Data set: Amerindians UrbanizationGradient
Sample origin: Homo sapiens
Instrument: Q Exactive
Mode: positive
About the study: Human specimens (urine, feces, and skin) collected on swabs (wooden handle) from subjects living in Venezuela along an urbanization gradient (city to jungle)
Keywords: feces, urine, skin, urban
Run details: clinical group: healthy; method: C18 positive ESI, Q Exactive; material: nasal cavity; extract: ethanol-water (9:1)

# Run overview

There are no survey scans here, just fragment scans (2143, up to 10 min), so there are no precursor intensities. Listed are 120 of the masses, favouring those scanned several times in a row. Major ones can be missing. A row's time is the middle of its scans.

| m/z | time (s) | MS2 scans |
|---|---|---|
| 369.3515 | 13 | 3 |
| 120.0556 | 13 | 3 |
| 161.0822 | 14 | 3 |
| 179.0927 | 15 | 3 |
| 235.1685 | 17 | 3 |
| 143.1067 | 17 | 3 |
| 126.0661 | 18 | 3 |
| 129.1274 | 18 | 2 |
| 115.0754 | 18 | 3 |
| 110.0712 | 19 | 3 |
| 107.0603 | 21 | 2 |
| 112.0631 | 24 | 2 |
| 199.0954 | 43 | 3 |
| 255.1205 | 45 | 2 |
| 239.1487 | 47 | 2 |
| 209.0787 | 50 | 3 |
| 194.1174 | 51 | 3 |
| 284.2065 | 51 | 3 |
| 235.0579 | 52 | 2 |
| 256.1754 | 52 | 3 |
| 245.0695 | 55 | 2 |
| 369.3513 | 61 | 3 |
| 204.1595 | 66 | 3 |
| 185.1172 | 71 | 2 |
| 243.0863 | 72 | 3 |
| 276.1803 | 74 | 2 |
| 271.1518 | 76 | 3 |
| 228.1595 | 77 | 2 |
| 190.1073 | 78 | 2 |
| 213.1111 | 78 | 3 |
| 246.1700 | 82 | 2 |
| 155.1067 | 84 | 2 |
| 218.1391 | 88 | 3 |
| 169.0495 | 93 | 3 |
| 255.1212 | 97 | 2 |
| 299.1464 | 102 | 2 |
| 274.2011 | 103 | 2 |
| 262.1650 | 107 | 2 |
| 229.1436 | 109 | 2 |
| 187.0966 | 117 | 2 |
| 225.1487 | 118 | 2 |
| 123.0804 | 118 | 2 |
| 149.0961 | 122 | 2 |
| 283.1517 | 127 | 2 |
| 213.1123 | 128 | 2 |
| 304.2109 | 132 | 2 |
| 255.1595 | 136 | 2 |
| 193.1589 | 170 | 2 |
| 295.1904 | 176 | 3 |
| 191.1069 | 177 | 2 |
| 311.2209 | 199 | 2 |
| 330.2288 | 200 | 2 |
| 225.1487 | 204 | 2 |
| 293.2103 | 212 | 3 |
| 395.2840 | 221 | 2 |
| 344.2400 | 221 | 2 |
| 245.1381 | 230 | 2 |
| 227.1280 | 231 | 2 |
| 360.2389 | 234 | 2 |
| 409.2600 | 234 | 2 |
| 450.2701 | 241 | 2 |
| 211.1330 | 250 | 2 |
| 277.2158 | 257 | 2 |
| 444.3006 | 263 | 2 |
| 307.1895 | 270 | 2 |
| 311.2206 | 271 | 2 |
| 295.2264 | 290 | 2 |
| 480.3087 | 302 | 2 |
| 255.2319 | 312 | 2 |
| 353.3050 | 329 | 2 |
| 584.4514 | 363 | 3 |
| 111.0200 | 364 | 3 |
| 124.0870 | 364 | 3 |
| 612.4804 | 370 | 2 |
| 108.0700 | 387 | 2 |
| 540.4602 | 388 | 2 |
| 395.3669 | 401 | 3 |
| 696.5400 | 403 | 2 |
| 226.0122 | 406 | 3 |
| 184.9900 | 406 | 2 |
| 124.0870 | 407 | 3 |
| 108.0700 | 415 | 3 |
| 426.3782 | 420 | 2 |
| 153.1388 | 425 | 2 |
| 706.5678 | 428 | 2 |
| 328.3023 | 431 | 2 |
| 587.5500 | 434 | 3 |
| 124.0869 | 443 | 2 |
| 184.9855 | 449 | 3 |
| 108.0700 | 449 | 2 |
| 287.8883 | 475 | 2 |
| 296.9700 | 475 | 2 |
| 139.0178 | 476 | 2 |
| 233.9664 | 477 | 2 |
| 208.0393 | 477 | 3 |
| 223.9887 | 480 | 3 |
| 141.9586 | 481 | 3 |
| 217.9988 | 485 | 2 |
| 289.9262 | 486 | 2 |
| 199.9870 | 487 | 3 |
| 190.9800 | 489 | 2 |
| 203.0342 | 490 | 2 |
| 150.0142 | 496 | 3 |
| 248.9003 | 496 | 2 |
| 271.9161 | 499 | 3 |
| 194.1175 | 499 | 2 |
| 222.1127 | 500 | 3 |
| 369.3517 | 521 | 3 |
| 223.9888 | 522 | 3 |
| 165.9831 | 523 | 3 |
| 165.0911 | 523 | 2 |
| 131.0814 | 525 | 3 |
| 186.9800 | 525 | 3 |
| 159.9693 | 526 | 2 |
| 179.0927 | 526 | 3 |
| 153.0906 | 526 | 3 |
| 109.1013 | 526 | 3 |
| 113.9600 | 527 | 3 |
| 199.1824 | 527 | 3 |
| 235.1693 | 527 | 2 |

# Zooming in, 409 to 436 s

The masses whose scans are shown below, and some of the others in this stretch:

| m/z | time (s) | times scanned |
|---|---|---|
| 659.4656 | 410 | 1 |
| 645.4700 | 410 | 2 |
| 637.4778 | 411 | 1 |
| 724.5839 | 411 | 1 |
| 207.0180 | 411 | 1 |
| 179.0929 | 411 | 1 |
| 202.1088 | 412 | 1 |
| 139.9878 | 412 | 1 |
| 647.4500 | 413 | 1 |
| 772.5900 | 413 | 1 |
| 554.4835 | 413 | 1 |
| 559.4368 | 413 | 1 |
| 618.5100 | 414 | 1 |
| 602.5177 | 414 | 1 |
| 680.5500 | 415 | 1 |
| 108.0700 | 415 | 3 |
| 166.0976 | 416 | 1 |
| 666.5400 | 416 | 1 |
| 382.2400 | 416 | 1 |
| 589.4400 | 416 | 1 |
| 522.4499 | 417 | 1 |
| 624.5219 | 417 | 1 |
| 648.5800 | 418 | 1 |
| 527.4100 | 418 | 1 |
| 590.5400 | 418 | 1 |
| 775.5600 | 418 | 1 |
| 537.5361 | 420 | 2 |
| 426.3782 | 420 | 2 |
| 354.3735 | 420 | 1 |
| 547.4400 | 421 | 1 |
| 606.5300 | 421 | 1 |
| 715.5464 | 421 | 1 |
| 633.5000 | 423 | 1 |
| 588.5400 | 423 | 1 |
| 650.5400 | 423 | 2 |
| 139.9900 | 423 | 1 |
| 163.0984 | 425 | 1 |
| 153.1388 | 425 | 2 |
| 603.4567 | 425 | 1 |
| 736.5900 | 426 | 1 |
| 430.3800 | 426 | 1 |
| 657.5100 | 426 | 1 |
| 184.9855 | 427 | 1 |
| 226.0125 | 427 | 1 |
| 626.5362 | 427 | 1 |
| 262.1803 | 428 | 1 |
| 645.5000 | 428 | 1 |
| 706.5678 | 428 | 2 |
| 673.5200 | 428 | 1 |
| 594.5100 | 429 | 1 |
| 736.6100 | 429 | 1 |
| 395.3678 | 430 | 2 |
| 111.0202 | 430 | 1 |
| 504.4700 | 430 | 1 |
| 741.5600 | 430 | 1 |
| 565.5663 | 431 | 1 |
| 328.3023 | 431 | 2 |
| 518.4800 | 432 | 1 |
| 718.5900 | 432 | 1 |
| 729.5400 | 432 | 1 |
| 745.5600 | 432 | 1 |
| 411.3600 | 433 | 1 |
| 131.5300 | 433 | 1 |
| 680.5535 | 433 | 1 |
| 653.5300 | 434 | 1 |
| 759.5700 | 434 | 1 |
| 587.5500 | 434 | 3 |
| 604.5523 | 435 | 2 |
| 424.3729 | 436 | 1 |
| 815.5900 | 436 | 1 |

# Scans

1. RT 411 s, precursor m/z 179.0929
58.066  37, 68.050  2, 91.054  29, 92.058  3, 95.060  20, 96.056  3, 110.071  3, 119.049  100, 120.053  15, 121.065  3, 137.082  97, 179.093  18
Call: Losses from the precursor: C2H2O to 137.082. Ion formula C8H11N4O+; adduct and structure open. Confidence 0.99.

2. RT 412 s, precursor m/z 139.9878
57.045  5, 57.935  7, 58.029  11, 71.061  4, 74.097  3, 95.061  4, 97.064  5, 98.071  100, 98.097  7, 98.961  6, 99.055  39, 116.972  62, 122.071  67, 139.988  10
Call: Reads as inorganic or metal-containing ion. A better scan would help confirm this. Confidence 0.78.

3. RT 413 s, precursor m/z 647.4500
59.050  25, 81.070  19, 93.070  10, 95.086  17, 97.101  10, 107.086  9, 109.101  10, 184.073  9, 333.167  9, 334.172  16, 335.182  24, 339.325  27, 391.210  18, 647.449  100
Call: Low-mass fragments fit 97.101 C7H13+, 95.086 C7H11+, 93.070 C7H9+, 81.070 C6H9+, 59.050 C3H7O+. Formula candidates: C36H64NaO8+ 0.23. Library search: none.

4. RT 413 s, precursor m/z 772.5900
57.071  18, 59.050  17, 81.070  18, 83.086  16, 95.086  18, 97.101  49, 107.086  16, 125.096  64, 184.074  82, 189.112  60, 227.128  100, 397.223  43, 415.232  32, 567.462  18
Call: Low-mass fragments fit 97.101 C7H13+, 95.086 C7H11+, 81.070 C6H9+, 59.050 C3H7O+, 57.071 C4H9+. Formula: undetermined. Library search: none.

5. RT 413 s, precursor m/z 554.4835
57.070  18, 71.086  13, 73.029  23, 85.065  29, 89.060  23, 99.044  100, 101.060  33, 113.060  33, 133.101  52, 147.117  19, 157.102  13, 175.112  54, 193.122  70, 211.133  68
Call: Low-mass fragments fit 147.117 C11H15+, 89.060 C4H9O2+, 73.029 C3H5O2+, 71.086 C5H11+, 57.070 C4H9+. Formula: undetermined. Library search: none.

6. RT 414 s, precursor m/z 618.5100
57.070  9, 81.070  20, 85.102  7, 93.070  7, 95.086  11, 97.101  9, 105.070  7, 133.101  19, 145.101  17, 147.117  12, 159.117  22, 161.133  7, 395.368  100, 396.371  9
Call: Fragment formulas: 395.368 C29H47+, 159.117 C12H15+, 147.117 C11H15+, 145.101 C11H13+, 95.086 C7H11+, 81.070 C6H9+. Ion C38H68NO5+, likely [M+NH4]+ of C38H64O5; structure open. Confidence 0.78.

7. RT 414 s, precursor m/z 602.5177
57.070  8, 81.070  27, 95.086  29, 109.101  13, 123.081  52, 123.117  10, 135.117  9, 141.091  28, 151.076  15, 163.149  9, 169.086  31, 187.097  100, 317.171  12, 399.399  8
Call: Low-mass fragments fit 135.117 C10H15+, 123.117 C9H15+, 109.101 C8H13+, 95.086 C7H11+, 81.070 C6H9+. Formula candidates: C38H68NO4+ 0.40; C35H72NO4S+ 0.08. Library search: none.

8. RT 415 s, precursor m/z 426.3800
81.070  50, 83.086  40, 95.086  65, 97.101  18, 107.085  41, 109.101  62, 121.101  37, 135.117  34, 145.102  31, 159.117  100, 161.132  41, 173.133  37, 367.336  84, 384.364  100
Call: Low-mass fragments fit 161.132 C12H17+, 159.117 C12H15+, 109.101 C8H13+, 95.086 C7H11+, 81.070 C6H9+. Formula: undetermined. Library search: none.

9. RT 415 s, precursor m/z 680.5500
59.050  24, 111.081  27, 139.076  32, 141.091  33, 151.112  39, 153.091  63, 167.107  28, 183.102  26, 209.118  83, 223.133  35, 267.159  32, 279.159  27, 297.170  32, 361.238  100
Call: Low-mass fragments fit 151.112 C10H15O+, 59.050 C3H7O+. Formula candidates: C40H74NO7+ 0.21. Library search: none.

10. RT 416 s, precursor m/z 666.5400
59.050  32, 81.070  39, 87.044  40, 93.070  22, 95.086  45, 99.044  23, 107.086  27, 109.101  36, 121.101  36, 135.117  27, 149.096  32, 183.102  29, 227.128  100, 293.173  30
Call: Low-mass fragments fit 109.101 C8H13+, 95.086 C7H11+, 87.044 C4H7O2+, 81.070 C6H9+, 59.050 C3H7O+. Formula: undetermined. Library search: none.

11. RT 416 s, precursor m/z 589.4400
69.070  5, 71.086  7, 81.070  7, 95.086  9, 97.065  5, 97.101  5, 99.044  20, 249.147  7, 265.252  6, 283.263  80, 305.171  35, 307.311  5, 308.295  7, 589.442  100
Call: Low-mass fragments fit 97.101 C7H13+, 95.086 C7H11+, 81.070 C6H9+, 71.086 C5H11+, 69.070 C5H9+. Formula: undetermined. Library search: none.

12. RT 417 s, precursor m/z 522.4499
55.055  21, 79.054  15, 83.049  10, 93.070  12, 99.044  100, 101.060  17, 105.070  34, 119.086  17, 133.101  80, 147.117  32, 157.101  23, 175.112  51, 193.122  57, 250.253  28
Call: Formula candidates: C32H60NO4+ 0.65. Assuming C32H60NO4+: assigned product ions: 193.122 C12H17O2+, 175.112 C12H15O+, 105.070 C8H9+, 99.044 C5H7O2+. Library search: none.

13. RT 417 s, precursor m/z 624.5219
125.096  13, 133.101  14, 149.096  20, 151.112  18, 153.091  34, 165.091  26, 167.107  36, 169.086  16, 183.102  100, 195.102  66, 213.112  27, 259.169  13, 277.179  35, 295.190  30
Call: Peaks explained: 295.190 C17H27O4+, 277.179 C17H25O3+, 195.102 C11H15O3+, 183.102 C10H15O3+, 167.107 C10H15O2+, 153.091 C9H13O2+. Ion formula probably C37H70NO6+. Confidence 0.52.

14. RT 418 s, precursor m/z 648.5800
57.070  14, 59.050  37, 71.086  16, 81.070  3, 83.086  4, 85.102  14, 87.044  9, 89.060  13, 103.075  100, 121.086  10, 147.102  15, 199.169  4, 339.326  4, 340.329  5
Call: Low-mass fragments fit 89.060 C4H9O2+, 85.102 C6H13+, 71.086 C5H11+, 59.050 C3H7O+, 57.070 C4H9+. Formula candidates: C37H78NO7+ 0.09. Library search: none.

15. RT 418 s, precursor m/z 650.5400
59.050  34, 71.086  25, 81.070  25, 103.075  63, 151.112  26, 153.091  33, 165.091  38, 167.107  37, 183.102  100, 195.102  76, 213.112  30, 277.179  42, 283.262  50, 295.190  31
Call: Low-mass fragments fit 81.070 C6H9+, 71.086 C5H11+, 59.050 C3H7O+. Formula: undetermined. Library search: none.

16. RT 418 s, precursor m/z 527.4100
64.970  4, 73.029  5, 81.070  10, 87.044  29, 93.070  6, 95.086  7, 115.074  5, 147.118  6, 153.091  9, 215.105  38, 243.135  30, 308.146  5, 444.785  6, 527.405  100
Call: Low-mass fragments fit 95.086 C7H11+, 93.070 C7H9+, 87.044 C4H7O2+, 81.070 C6H9+, 73.029 C3H5O2+. Formula: undetermined. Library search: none.

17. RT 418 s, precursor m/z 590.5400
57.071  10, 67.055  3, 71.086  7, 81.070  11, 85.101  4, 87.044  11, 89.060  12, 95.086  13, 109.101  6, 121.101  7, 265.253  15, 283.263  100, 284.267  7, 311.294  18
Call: Low-mass fragments fit 95.086 C7H11+, 89.060 C4H9O2+, 87.044 C4H7O2+, 81.070 C6H9+, 57.071 C4H9+. Formula: undetermined. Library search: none.

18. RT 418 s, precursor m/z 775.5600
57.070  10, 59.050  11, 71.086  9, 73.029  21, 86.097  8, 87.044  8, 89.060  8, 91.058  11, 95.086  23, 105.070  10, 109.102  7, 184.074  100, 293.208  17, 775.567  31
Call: Low-mass fragments fit 105.070 C8H9+, 95.086 C7H11+, 73.029 C3H5O2+, 59.050 C3H7O+, 57.070 C4H9+. Formula: undetermined. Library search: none.

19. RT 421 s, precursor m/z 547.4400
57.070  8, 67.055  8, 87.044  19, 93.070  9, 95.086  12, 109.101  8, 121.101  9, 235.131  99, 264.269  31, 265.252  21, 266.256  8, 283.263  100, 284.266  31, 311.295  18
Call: Low-mass fragments fit 109.101 C8H13+, 95.086 C7H11+, 93.070 C7H9+, 87.044 C4H7O2+, 57.070 C4H9+. Formula: undetermined. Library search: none.

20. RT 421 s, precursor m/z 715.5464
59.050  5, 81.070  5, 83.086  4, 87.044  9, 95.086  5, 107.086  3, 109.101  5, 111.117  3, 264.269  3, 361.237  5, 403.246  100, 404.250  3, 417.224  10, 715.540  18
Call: Low-mass fragments fit 109.101 C8H13+, 95.086 C7H11+, 87.044 C4H7O2+, 81.070 C6H9+, 59.050 C3H7O+. Formula candidates: C39H75N2O9+ 0.14. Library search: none.

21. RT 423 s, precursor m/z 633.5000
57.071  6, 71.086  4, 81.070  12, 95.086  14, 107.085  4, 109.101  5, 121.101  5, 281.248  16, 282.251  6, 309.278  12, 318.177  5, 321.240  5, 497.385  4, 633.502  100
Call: Low-mass fragments fit 109.101 C8H13+, 95.086 C7H11+, 81.070 C6H9+, 71.086 C5H11+, 57.071 C4H9+. Formula candidates: C34H70N2O6P+ 0.09. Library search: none.

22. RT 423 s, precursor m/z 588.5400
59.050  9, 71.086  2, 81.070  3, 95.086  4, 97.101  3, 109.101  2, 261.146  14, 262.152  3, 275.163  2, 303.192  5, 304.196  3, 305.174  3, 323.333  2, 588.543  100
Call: Low-mass fragments fit 97.101 C7H13+, 95.086 C7H11+, 81.070 C6H9+, 71.086 C5H11+, 59.050 C3H7O+. Formula: undetermined. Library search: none.

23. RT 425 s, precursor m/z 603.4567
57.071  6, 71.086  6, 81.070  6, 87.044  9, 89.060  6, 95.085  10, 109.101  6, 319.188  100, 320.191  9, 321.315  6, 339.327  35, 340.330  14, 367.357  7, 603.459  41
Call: Ion C35H64NaO6+, likely [M+Na]+ of C35H64O6; structure open. A better scan would help confirm this. Confidence 0.70.

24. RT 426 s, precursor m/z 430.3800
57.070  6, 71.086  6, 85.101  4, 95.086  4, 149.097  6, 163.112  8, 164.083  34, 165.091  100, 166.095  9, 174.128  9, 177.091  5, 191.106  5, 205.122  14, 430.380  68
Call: Low-mass fragments fit 174.128 C12H16N+, 163.112 C11H15O+, 149.097 C10H13O+, 71.086 C5H11+, 57.070 C4H9+. Formula: undetermined. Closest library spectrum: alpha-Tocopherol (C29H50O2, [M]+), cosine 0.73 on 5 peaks; too weak to name it.

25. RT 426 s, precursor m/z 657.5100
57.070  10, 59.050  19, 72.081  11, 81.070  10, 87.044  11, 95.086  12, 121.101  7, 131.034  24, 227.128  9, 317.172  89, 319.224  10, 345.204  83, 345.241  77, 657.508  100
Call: Ion formula probably C39H70NaO6+.

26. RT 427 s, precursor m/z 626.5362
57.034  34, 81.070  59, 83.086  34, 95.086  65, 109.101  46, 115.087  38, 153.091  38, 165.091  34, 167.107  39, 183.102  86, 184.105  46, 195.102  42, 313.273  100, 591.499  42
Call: Losses from the precursor: H2O + NH3 to 591.499. Fragments: 313.273 C19H37O3+, 183.102 C10H15O3+, 95.086 C7H11+, 81.070 C6H9+. Ion formula probably C37H72NO6+. Confidence 0.56.
Structure candidates for C37H68O6 [M+NH4]+, most likely first:
Longicoricin, CCCCCCCCCCCCCCC(O)C1CCC(C(O)CCCCC(O)CCCCCCCC2=CC(C)OC2=O)O1 0.04
4-deoxyannomontacin, CCCCCCCCCCCCC(O)C1CCC(C(O)CCCCCCC(O)CCCCCCCC2=CC(C)OC2=O)O1 0.04
Tonkinecin, CCCCCCCCCCCCC(O)C1CCC(C(O)CCCCCCCCCCCC(O)CCC2=CC(C)OC2=O)O1 0.03
something else 0.89

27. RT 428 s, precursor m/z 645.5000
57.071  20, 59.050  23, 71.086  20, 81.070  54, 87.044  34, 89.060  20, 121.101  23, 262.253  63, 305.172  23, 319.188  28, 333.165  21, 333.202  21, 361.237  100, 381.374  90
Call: Low-mass fragments fit 87.044 C4H7O2+, 81.070 C6H9+, 71.086 C5H11+, 59.050 C3H7O+, 57.071 C4H9+. Formula: undetermined. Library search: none.

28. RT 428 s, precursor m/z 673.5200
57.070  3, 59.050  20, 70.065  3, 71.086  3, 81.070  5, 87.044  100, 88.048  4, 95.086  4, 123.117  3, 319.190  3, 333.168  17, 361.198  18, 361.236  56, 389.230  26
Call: Low-mass fragments fit 87.044 C4H7O2+, 81.070 C6H9+, 59.050 C3H7O+. Formula: undetermined. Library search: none.

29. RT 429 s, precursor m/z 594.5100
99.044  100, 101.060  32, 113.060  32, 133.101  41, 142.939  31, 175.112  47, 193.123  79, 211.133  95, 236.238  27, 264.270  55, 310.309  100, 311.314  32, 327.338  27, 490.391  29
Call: Ion formula probably C36H68NO5+. A better scan would help confirm this. Confidence 0.61.

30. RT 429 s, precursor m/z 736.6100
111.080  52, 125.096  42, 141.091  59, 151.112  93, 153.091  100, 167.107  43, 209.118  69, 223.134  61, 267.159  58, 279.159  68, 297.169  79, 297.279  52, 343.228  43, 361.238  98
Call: Formula candidates: C44H82NO7+ 0.78. The first would be C44H81NO7 as [M+H]+. Assuming C44H82NO7+: fragment formulas: 361.238 C22H33O4+, 297.169 C16H25O5+, 153.091 C9H13O2+, 151.112 C10H15O+. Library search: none.

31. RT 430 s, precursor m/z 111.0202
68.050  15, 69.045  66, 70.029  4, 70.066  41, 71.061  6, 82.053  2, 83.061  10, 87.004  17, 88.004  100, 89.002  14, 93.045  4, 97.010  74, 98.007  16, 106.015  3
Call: Formula: undetermined. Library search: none.

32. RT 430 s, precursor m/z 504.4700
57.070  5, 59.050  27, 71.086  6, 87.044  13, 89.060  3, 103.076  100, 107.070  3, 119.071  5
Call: Low-mass fragments fit 87.044 C4H7O2+, 71.086 C5H11+, 59.050 C3H7O+, 57.070 C4H9+. Formula: undetermined. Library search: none.

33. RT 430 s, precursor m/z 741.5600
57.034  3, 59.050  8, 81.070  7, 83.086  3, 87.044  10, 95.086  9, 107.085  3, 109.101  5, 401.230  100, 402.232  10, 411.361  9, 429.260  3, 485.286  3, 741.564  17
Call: Low-mass fragments fit 109.101 C8H13+, 95.086 C7H11+, 87.044 C4H7O2+, 81.070 C6H9+, 59.050 C3H7O+. Formula candidates: C41H77N2O9+ 0.11. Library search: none.

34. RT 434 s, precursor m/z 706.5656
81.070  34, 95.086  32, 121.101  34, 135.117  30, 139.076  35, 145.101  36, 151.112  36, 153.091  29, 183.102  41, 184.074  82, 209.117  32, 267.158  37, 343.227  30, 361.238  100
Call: Low-mass fragments fit 151.112 C10H15O+, 145.101 C11H13+, 135.117 C10H15+, 95.086 C7H11+, 81.070 C6H9+. Formula: undetermined. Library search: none.

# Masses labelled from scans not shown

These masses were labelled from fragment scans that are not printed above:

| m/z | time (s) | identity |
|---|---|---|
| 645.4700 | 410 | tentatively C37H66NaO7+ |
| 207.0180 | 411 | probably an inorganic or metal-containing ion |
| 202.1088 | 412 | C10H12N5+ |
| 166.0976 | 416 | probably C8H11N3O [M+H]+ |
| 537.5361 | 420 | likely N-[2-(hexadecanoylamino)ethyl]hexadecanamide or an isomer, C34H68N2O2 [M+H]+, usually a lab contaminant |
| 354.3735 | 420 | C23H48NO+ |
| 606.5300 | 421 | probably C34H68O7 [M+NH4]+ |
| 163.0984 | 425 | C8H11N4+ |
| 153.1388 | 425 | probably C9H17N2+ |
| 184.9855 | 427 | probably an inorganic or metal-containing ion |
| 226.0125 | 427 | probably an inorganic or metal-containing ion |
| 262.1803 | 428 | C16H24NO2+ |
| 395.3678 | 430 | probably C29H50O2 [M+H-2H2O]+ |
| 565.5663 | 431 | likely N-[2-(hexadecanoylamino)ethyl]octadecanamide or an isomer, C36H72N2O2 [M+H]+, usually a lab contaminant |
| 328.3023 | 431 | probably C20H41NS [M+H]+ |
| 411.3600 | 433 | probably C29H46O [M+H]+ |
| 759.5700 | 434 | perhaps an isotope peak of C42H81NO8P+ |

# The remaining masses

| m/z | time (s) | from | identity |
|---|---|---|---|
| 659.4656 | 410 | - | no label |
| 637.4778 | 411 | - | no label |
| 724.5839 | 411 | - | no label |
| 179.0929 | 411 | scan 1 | C8H11N4O+ |
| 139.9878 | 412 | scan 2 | probably an inorganic or metal-containing ion |
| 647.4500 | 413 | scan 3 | no label |
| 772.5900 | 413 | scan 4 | no label |
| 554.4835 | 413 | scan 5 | no label |
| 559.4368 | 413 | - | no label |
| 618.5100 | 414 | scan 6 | probably C38H64O5 [M+NH4]+ |
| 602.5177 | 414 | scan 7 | no label |
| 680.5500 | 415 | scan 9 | no label |
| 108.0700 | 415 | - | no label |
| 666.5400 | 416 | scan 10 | no label |
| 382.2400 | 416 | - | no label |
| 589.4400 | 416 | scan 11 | no label |
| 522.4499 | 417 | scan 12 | no label |
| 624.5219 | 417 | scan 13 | tentatively C37H70NO6+ |
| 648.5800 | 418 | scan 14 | no label |
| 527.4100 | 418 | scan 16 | no label |
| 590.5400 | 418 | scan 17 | no label |
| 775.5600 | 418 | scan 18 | no label |
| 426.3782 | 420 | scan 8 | no label |
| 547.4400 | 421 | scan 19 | no label |
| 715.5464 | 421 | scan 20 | no label |
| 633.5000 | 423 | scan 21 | no label |
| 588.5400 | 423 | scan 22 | no label |
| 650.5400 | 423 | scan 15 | no label |
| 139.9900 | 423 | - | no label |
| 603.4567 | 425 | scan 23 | probably C35H64O6 [M+Na]+ |
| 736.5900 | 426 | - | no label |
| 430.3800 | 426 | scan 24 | no label |
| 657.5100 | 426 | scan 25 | tentatively C39H70NaO6+ |
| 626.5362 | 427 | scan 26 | tentatively C37H72NO6+ |
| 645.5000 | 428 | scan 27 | no label |
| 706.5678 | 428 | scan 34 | no label |
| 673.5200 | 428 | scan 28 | no label |
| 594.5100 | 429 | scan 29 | tentatively C36H68NO5+ |
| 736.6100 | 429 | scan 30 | no label |
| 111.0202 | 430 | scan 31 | no label |
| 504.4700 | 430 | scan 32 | no label |
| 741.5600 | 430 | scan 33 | no label |
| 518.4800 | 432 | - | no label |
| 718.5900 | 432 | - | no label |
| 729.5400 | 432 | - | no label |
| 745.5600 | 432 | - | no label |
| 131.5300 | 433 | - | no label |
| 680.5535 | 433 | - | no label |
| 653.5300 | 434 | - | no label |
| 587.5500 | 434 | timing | probably [M+Na]+ of the molecule that gives 565.5663 (likely N-[2-(hexadecanoylamino)ethyl]octadecanamide or an isomer), usually a lab contaminant |
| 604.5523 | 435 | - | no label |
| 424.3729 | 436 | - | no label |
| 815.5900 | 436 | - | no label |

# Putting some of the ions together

- At 431 s, 2 masses probably come from one molecule, likely N-[2-(hexadecanoylamino)ethyl]octadecanamide or an isomer (C36H72N2O2), usually a lab contaminant: 565.5663 [M+H]+ and 587.5500 [M+Na]+.